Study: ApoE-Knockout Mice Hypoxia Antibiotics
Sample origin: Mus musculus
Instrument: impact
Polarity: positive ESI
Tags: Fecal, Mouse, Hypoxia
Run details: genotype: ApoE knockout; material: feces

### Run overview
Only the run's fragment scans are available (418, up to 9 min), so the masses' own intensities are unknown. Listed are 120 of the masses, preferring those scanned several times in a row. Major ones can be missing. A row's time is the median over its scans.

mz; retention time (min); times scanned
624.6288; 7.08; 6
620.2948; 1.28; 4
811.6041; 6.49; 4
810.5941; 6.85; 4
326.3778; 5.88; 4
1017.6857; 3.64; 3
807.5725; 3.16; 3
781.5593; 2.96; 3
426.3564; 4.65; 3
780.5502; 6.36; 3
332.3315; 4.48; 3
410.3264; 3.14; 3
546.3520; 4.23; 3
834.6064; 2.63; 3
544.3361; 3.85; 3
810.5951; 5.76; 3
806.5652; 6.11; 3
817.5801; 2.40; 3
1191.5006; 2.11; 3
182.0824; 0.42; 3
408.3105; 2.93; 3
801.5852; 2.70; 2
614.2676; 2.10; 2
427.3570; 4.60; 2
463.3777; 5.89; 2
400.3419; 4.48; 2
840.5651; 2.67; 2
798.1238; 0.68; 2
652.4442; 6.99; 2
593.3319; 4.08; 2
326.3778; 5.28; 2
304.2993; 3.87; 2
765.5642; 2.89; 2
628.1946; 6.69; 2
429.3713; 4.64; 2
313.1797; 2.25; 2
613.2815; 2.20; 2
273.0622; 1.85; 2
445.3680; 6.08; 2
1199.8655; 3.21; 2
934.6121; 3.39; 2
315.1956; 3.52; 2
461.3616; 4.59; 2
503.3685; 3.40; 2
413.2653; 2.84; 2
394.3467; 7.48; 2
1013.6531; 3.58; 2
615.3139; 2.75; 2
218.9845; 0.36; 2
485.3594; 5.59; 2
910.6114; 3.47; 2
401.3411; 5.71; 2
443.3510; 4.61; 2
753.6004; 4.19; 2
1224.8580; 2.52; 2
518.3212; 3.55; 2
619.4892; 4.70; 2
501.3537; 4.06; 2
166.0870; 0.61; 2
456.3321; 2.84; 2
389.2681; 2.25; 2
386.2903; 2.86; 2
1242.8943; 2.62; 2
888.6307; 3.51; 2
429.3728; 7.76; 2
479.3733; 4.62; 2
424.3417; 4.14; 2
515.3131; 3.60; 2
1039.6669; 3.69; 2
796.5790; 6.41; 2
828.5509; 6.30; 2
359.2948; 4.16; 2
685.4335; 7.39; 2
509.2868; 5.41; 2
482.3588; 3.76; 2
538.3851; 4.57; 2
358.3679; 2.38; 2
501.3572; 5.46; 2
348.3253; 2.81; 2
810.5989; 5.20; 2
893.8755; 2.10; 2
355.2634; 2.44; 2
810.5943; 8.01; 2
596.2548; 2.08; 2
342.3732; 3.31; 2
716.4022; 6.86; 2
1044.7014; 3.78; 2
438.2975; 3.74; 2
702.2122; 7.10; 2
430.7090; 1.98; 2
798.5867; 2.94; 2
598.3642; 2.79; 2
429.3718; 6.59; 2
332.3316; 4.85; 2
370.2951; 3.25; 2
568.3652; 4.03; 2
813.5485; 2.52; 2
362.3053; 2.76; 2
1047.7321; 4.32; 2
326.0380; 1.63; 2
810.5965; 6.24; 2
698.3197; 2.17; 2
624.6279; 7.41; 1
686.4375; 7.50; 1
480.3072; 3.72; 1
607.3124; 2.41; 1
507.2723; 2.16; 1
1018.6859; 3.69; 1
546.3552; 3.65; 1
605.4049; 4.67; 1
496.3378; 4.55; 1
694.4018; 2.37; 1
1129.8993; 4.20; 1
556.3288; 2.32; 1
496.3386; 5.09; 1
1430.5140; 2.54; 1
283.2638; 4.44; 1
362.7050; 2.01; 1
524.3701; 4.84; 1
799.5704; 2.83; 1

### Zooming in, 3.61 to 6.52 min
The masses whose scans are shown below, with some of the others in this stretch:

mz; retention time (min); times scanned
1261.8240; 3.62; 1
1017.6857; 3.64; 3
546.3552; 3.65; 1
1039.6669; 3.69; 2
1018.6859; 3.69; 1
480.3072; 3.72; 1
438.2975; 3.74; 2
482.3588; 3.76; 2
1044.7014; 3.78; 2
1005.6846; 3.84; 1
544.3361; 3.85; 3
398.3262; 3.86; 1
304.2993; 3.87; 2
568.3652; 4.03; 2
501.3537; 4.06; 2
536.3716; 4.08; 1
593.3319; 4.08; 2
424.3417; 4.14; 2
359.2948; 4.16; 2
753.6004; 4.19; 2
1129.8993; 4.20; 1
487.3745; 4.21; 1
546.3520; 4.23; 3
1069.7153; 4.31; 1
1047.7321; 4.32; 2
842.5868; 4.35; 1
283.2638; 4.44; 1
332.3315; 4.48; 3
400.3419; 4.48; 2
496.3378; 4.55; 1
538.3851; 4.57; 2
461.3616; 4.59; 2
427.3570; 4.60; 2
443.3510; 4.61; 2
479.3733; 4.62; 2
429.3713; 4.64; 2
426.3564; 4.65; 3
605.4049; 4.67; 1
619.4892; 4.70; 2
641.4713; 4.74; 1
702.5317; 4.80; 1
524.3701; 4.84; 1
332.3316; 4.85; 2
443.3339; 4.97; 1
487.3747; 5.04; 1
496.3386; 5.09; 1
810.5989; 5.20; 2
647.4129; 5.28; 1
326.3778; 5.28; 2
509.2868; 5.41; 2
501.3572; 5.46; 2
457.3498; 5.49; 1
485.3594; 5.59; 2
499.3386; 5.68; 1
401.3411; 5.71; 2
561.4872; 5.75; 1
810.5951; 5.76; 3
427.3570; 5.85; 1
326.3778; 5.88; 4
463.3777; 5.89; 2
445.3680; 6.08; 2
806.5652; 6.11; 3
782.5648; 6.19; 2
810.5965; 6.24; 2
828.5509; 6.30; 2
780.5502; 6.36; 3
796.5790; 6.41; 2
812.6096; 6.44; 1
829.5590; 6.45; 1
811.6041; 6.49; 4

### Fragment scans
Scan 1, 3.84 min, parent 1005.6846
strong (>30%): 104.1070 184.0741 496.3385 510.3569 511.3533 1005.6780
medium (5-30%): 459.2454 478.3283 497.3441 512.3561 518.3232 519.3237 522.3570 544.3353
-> Small ions: 104.1070 C5H14NO+. Often a marker: 104.1070 (choline); isomers are possible. Formula: undetermined. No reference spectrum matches.

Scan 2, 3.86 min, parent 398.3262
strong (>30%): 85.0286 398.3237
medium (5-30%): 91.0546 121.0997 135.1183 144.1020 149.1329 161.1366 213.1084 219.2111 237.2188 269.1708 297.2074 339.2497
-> The ion is C23H44NO4+. A better scan would help confirm this. (p = 0.96).
Peak assignments: 85.0286: C4H5O2+ | 91.0546: C7H7+ | 135.1183: C10H15+ | 144.1020: C7H14NO2+ | 149.1329: C11H17+ | 219.2111: C16H27+ | 297.2074: C17H29O4+ | 398.3237: C23H44NO4+ (precursor)

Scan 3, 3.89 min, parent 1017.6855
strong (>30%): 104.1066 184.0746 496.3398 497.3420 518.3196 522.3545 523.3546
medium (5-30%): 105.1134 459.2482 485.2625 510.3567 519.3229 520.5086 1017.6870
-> Small ions: 105.1134 C3H13N4+, 104.1066 C5H14NO+. Often a marker: 104.1066 (choline); isomers are possible. Formula: undetermined. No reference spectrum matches.

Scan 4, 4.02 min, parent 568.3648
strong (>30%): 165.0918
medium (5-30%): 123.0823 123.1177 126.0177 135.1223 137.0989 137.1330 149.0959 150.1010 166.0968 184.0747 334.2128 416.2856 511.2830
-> Tentative composition C31H54NO6S+. (p = 0.56).
Peak assignments: 123.1177: C9H15+ | 126.0177: C5H4NO3+ | 137.1330: C10H17+ | 149.0959: C10H13O+ | 165.0918: C10H13O2+ | 184.0747: C12H10NO+ | 416.2856: C22H42NO4S+

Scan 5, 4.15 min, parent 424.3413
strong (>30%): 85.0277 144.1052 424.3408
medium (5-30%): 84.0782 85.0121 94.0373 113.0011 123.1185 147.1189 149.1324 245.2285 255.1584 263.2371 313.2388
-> Tentative composition C25H46NO4+.

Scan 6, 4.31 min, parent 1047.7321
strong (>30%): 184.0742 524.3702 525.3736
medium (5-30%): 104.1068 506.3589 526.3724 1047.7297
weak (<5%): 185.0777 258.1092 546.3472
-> The ion is C52H109N2O14P2+. Some main peaks are unassigned, so the spectrum may be mixed.

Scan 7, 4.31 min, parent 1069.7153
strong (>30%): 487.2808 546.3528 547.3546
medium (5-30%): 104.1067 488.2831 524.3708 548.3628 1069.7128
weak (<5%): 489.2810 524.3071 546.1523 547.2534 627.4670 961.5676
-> The ion is C52H108N2NaO14P2+. Some main peaks are unassigned, so the spectrum may be mixed.

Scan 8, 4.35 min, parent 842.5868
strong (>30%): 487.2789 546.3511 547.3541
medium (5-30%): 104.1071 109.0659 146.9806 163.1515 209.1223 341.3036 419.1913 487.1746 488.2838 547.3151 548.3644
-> Tentative composition C46H85NO10P+. A better scan would help confirm this. (p = 0.72).
Peak assignments: 104.1071: C5H14NO+ | 109.0659: C7H9O+ | 341.3036: C21H41O3+

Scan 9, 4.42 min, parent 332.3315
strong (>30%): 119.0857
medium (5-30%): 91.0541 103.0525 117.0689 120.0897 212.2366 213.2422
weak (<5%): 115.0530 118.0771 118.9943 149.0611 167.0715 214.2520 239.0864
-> Tentatively dodecyl-[(4-ethylphenyl)methyl]-dimethylazanium, CCCCCCCCCCCC[N+](C)(C)Cc1ccc(CC)cc1 or a related isomer (C23H42N, [M]+). (p = 0.58).
Peak assignments: 91.0541: C7H7+ | 117.0689: C9H9+ | 119.0857: C9H11+ | 212.2366: C14H30N+ | 214.2520: C14H32N+

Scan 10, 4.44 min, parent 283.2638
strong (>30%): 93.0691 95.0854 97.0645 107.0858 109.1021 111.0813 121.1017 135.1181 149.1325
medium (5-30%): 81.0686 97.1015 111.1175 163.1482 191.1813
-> Ion C18H35O2+, likely [M+H]+ of C18H34O2; structure open. (p = 0.86). Likely class: Fatty Acyls.
Peak assignments: 93.0691: C7H9+ | 95.0854: C7H11+ | 97.0645: C6H9O+ | 97.1015: C7H13+ | 107.0858: C8H11+ | 109.1021: C8H13+ | 111.0813: C7H11O+ | 111.1175: C8H15+ | 121.1017: C9H13+ | 135.1181: C10H15+ | 149.1325: C11H17+

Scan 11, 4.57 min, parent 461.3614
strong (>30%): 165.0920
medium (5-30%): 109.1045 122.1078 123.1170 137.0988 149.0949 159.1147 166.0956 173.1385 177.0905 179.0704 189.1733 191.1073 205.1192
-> Ion C29H49O4+, likely [M+H]+ of C29H48O4; structure open. (p = 0.72). Likely class: Prenol lipids.
Peak assignments: 123.1170: C9H15+ | 165.0920: C10H13O2+ | 177.0905: C11H13O2+ | 179.0704: C10H11O3+ | 191.1073: C12H15O2+

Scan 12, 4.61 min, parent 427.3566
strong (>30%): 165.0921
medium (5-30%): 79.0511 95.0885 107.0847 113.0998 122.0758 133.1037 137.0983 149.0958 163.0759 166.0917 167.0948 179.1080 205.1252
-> Ion C29H47O2+, likely [M+H]+ of C29H46O2; structure open. (p = 0.80).
Peak assignments: 107.0847: C8H11+ | 149.0958: C10H13O+ | 163.0759: C10H11O2+ | 165.0921: C10H13O2+ | 179.1080: C11H15O2+

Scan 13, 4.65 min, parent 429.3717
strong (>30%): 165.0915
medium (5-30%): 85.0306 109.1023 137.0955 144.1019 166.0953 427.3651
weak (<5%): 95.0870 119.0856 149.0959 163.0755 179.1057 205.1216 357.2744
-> Ion C29H49O2+, likely [M+H]+ of C29H48O2; structure open. (p = 0.80). Likely class: Prenol lipids.
Peak assignments: 109.1023: C8H13+ | 137.0955: C9H13O+ | 163.0755: C10H11O2+ | 165.0915: C10H13O2+ | 179.1057: C11H15O2+
Possible structures for C29H48O2 [M+H]+ (probability): Cc1c(C)c2c(c(C)c1O)CCC(C)(C=CCC(C)CCCC(C)CCCC(C)C)O2 (0.19) | Cc1c(C)c2c(c(C)c1O)CCC(C)(CCCC(C)CCCC(C)CCC1CC1C)O2 (0.05) | C=C(C)C(CCC(C)CCCC(C)C)CCC1(C)CCc2c(C)c(O)c(C)c(C)c2O1 (0.04) | CCCCCCCCCCCCCC=CCC1(C)CCc2c(C)c(O)c(C)c(C)c2O1 (0.03) | something else (0.69)

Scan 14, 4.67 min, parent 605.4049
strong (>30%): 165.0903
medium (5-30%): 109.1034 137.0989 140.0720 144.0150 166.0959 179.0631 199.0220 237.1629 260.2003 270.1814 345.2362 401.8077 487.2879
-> Ion C35H57O8+, likely [M+H]+ of C35H56O8; structure open. (p = 0.75). Likely class: Prenol lipids.
Peak assignments: 165.0903: C10H13O2+ | 237.1629: C18H21+

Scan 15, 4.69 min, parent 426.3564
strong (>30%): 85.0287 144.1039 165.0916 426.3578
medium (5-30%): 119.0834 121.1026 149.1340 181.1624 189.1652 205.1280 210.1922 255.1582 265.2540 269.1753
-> Tentative composition C25H48NO4+. (p = 0.87). Likely class: Fatty Acyls.
Peak assignments: 85.0287: C4H5O2+ | 121.1026: C9H13+ | 149.1340: C11H17+ | 165.0916: C10H13O2+ | 189.1652: C14H21+ | 255.1582: C14H23O4+ | 265.2540: C18H33O+ | 269.1753: C15H25O4+ | 426.3578: C25H48NO4+ (precursor)

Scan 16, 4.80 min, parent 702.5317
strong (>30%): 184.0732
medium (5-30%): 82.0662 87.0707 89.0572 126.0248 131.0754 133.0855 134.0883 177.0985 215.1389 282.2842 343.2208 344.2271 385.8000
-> Small ions: 82.0662 C5H8N+. Formula: undetermined. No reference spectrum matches.

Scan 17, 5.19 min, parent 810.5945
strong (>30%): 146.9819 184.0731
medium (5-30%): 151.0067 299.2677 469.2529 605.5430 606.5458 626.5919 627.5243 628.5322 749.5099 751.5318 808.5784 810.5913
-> Probably PC 38:4, C46H84NO8P, as [M+H]+. (p = 0.76).
Peak assignments: 184.0731: C5H15NO4P+ | 606.5458: C38H72NO4+ | 626.5919: C42H76NO2+ | 628.5322: C40H70NO4+ | 751.5318: C43H76O8P+

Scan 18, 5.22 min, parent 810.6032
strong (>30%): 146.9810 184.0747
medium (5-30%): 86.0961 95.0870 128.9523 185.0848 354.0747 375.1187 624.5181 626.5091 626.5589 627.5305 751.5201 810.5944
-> Probably PC 38:4, C46H84NO8P, as [M+H]+. (p = 0.84).
Peak assignments: 86.0961: C5H12N+ | 95.0870: C7H11+ | 626.5091: C33H73NO7P+ | 810.5944: C46H85NO8P+ (precursor)

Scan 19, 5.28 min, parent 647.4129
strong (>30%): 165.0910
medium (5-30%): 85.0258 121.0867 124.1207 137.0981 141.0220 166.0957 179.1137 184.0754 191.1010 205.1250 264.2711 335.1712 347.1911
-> Tentative composition C37H59O9+. (p = 0.79). Likely class: Prenol lipids.
Peak assignments: 121.0867: C5H13O3+ | 165.0910: C10H13O2+ | 335.1712: C15H27O8+
Possible structures for C37H58O9 [M+H]+ (probability): Cc1c(C)c2c(c(C)c1OC(=O)COC1=C(O)C(C(O)CO)OC1=O)CCC(C)(CCCC(C)CCCC(C)CCCC(C)C)O2 (0.08) | Cc1c(C)c2c(c(C)c1OC(=O)COC1=C(O)C(=O)OC1C(O)CO)CCC(C)(CCCC(C)CCCC(C)CCCC(C)C)O2 (0.06) | something else (0.86)

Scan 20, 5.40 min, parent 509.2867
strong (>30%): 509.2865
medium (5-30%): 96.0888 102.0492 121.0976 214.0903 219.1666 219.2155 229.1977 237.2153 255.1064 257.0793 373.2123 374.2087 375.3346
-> Tentative composition C29H42NaO6+. A better scan would help confirm this.

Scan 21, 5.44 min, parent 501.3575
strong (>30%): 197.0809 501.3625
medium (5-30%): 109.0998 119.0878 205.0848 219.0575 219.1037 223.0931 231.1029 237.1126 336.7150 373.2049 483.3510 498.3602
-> Tentative composition C31H49O5+.

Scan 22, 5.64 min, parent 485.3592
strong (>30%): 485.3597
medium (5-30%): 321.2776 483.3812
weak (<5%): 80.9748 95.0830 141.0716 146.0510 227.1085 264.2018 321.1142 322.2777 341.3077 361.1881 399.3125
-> The ion is C29H50NaO4+. This ion alone may not settle the call.

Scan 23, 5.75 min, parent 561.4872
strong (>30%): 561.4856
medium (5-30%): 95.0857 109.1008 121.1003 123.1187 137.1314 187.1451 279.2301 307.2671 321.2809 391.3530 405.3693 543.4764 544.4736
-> Tentative composition C36H65O4+. A better scan would help confirm this.

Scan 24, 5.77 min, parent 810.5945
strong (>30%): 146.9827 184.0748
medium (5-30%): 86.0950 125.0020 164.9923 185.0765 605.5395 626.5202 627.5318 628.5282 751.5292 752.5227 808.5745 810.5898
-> Probably PC 38:4, C46H84NO8P, as [M+H]+. (p = 0.79).
Peak assignments: 751.5292: C43H76O8P+ | 752.5227: C42H75NO8P+

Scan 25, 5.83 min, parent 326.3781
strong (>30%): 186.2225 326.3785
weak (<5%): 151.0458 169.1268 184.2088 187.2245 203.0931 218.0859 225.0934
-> Tentatively Didecyl-dimethylammonium, CCCCCCCCCC[N+](C)(C)CCCCCCCCCC or a related isomer (C22H48N, [M]+). (p = 0.62). Likely class: Organonitrogen compounds.
Peak assignments: 186.2225: C12H28N+ | 326.3785: C22H48N+ (precursor)

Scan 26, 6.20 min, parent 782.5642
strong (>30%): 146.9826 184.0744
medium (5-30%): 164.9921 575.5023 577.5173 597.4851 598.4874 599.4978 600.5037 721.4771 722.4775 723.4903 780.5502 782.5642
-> Probably PC 34:1, C42H82NO8P, as [M+Na]+. (p = 0.86).
Peak assignments: 146.9826: C2H5NaO4P+ | 164.9921: C2H7NaO5P+ | 723.4903: C39H73NaO8P+ | 782.5642: C42H82NNaO8P+ (precursor)

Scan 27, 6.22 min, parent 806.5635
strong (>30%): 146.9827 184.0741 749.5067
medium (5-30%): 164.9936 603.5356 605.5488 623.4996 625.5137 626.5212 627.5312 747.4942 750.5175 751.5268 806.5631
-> Tentative composition C46H81NO8P+. (p = 0.61).
Peak assignments: 184.0741: C5H15NO4P+ | 603.5356: C39H71O4+ | 605.5488: C39H73O4+ | 747.4942: C43H72O8P+ | 751.5268: C43H76O8P+ | 806.5631: C46H81NO8P+ (precursor)

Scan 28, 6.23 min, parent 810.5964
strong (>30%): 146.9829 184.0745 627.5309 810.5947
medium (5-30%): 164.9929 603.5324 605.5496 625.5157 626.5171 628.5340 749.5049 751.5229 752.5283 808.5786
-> The ion is C46H85NO8P+. A better scan would help confirm this. (p = 0.94).
Peak assignments: 184.0745: C5H15NO4P+ | 605.5496: C39H73O4+ | 751.5229: C43H76O8P+ | 810.5947: C46H85NO8P+ (precursor)

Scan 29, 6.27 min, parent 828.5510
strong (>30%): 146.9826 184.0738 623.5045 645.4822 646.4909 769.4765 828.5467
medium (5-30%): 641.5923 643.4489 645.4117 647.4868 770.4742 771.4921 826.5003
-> Tentative composition C46H80NNaO8P+. (p = 0.89). Likely class: Glycerophospholipids.
Peak assignments: 146.9826: C2H5NaO4P+ | 641.5923: C43H77O3+ | 646.4909: C37H70NNaO4P+ | 769.4765: C43H71NaO8P+ | 770.4742: C42H70NNaO8P+ | 771.4921: C43H73NaO8P+ | 828.5467: C46H80NNaO8P+ (precursor)

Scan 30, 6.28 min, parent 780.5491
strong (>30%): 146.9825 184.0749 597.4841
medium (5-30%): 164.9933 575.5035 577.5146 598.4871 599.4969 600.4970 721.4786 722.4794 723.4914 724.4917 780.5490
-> A weak lead: PC 34:2, C42H80NO8P, [M+Na]+. (p = 0.66).
Peak assignments: 146.9825: C2H5NaO4P+ | 164.9933: C2H7NaO5P+ | 721.4786: C39H71NaO8P+ | 722.4794: C38H70NNaO8P+ | 723.4914: C39H73NaO8P+ | 724.4917: C38H72NNaO8P+ | 780.5490: C42H80NNaO8P+ (precursor)

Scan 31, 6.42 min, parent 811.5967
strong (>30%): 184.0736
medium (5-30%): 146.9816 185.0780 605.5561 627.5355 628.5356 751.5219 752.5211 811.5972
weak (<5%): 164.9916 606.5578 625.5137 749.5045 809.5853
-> Tentative composition C45H84N2O8P+. A better scan would help confirm this. (p = 0.88).
Peak assignments: 184.0736: C5H15NO4P+ | 752.5211: C42H75NO8P+ | 811.5972: C45H84N2O8P+ (precursor)

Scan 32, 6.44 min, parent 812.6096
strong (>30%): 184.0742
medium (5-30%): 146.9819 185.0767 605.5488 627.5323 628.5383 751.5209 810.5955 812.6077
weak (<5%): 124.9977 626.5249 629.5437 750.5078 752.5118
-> Ion C46H87NO8P+, likely [M+H]+ of C46H86NO8P; structure open. (p = 0.89). Likely class: Glycerophospholipids.
Peak assignments: 184.0742: C5H15NO4P+ | 605.5488: C39H73O4+ | 627.5323: C41H71O4+

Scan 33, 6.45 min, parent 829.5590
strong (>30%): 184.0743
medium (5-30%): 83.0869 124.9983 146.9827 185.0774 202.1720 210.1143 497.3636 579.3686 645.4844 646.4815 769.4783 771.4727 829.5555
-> Tentative composition C46H80NNaO8P+. The selected precursor is its M+1 isotope peak. (p = 0.56)

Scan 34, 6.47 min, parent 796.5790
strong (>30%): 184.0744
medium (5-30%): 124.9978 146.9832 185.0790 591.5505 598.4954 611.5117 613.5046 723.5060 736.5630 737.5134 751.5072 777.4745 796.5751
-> Tentative composition C45H83NO8P+.
Peak assignments: 146.9832: C4H4O4P+ | 184.0744: C5H15NO4P+ | 736.5630: C43H79NO6P+ | 737.5134: C42H74O8P+

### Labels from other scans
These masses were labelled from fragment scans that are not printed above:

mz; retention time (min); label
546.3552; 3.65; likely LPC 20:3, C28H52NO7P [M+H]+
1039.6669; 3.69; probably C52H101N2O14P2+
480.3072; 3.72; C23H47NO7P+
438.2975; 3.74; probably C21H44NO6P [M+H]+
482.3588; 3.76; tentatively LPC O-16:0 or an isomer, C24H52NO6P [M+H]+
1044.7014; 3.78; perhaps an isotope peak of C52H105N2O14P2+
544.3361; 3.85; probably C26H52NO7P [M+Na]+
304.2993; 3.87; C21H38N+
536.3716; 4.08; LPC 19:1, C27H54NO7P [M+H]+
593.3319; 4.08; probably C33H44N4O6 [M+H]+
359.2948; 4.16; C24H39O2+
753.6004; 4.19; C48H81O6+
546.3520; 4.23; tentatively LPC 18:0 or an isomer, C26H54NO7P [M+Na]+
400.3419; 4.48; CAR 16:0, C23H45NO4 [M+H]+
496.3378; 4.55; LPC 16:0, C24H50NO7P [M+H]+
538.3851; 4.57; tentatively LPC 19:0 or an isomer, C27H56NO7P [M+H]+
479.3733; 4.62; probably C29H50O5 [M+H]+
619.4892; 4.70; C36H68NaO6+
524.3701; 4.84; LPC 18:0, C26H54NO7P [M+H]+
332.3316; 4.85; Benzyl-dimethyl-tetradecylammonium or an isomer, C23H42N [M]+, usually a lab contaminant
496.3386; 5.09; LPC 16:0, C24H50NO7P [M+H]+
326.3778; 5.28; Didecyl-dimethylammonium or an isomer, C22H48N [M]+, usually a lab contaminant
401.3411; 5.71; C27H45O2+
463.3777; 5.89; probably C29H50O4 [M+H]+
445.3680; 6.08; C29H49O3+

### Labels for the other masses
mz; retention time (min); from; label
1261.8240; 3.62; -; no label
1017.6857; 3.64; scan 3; no label
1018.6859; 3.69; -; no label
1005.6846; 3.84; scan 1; no label
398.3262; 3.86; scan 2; probably C23H44NO4+
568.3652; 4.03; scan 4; tentatively C31H54NO6S+
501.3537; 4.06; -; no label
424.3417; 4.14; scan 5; tentatively C25H46NO4+
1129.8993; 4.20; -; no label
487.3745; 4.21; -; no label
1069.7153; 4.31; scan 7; probably C52H108N2NaO14P2+ (the spectrum may be mixed)
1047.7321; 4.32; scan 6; probably C52H109N2O14P2+ (the spectrum may be mixed)
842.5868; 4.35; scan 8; tentatively C46H85NO10P+
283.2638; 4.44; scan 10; probably C18H34O2 [M+H]+
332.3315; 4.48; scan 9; tentatively dodecyl-[(4-ethylphenyl)methyl]-dimethylazanium or an isomer, C23H42N [M]+, usually a lab contaminant
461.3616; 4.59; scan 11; probably C29H48O4 [M+H]+
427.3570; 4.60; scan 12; probably C29H46O2 [M+H]+
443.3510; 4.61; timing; probably [M+H-2H2O]+ of the molecule that gives 479.3733 (C29H50O5)
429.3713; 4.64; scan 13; probably C29H48O2 [M+H]+
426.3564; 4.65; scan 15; tentatively C25H48NO4+
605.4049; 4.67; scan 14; probably C35H56O8 [M+H]+
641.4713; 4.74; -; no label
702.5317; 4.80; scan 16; no label
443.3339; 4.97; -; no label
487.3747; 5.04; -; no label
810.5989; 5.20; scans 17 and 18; likely PC 38:4, C46H84NO8P [M+H]+
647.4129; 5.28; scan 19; tentatively C37H59O9+
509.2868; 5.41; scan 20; tentatively C29H42NaO6+
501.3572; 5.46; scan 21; tentatively C31H49O5+
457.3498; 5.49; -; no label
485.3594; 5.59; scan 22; probably C29H50NaO4+
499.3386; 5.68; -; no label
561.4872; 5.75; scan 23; tentatively C36H65O4+
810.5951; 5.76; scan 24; likely PC 38:4, C46H84NO8P [M+H]+
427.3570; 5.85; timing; probably [M+H-2H2O]+ of the molecule that gives 463.3777 (C29H50O4)
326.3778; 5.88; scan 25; tentatively Didecyl-dimethylammonium or an isomer, C22H48N [M]+, usually a lab contaminant
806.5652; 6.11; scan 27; tentatively C46H81NO8P+
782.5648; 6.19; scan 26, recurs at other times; likely PC 34:1, C42H82NO8P [M+Na]+ (perhaps background, or a peak's tail)
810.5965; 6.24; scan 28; probably C46H85NO8P+
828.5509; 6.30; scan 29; tentatively C46H80NNaO8P+
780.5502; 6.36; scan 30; tentatively PC 34:2, C42H80NO8P [M+Na]+
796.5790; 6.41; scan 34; tentatively C45H83NO8P+
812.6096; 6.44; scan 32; probably C46H86NO8P [M+H]+
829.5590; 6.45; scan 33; perhaps an isotope peak of C46H80NNaO8P+
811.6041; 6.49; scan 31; tentatively C45H84N2O8P+

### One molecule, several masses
- At 4.62 min, 2 masses probably come from one molecule, C29H50O5: 479.3733 [M+H]+ and 443.3510 [M+H-2H2O]+.
- At 5.89 min, 2 masses probably come from one molecule, C29H50O4: 463.3777 [M+H]+ and 427.3570 [M+H-2H2O]+.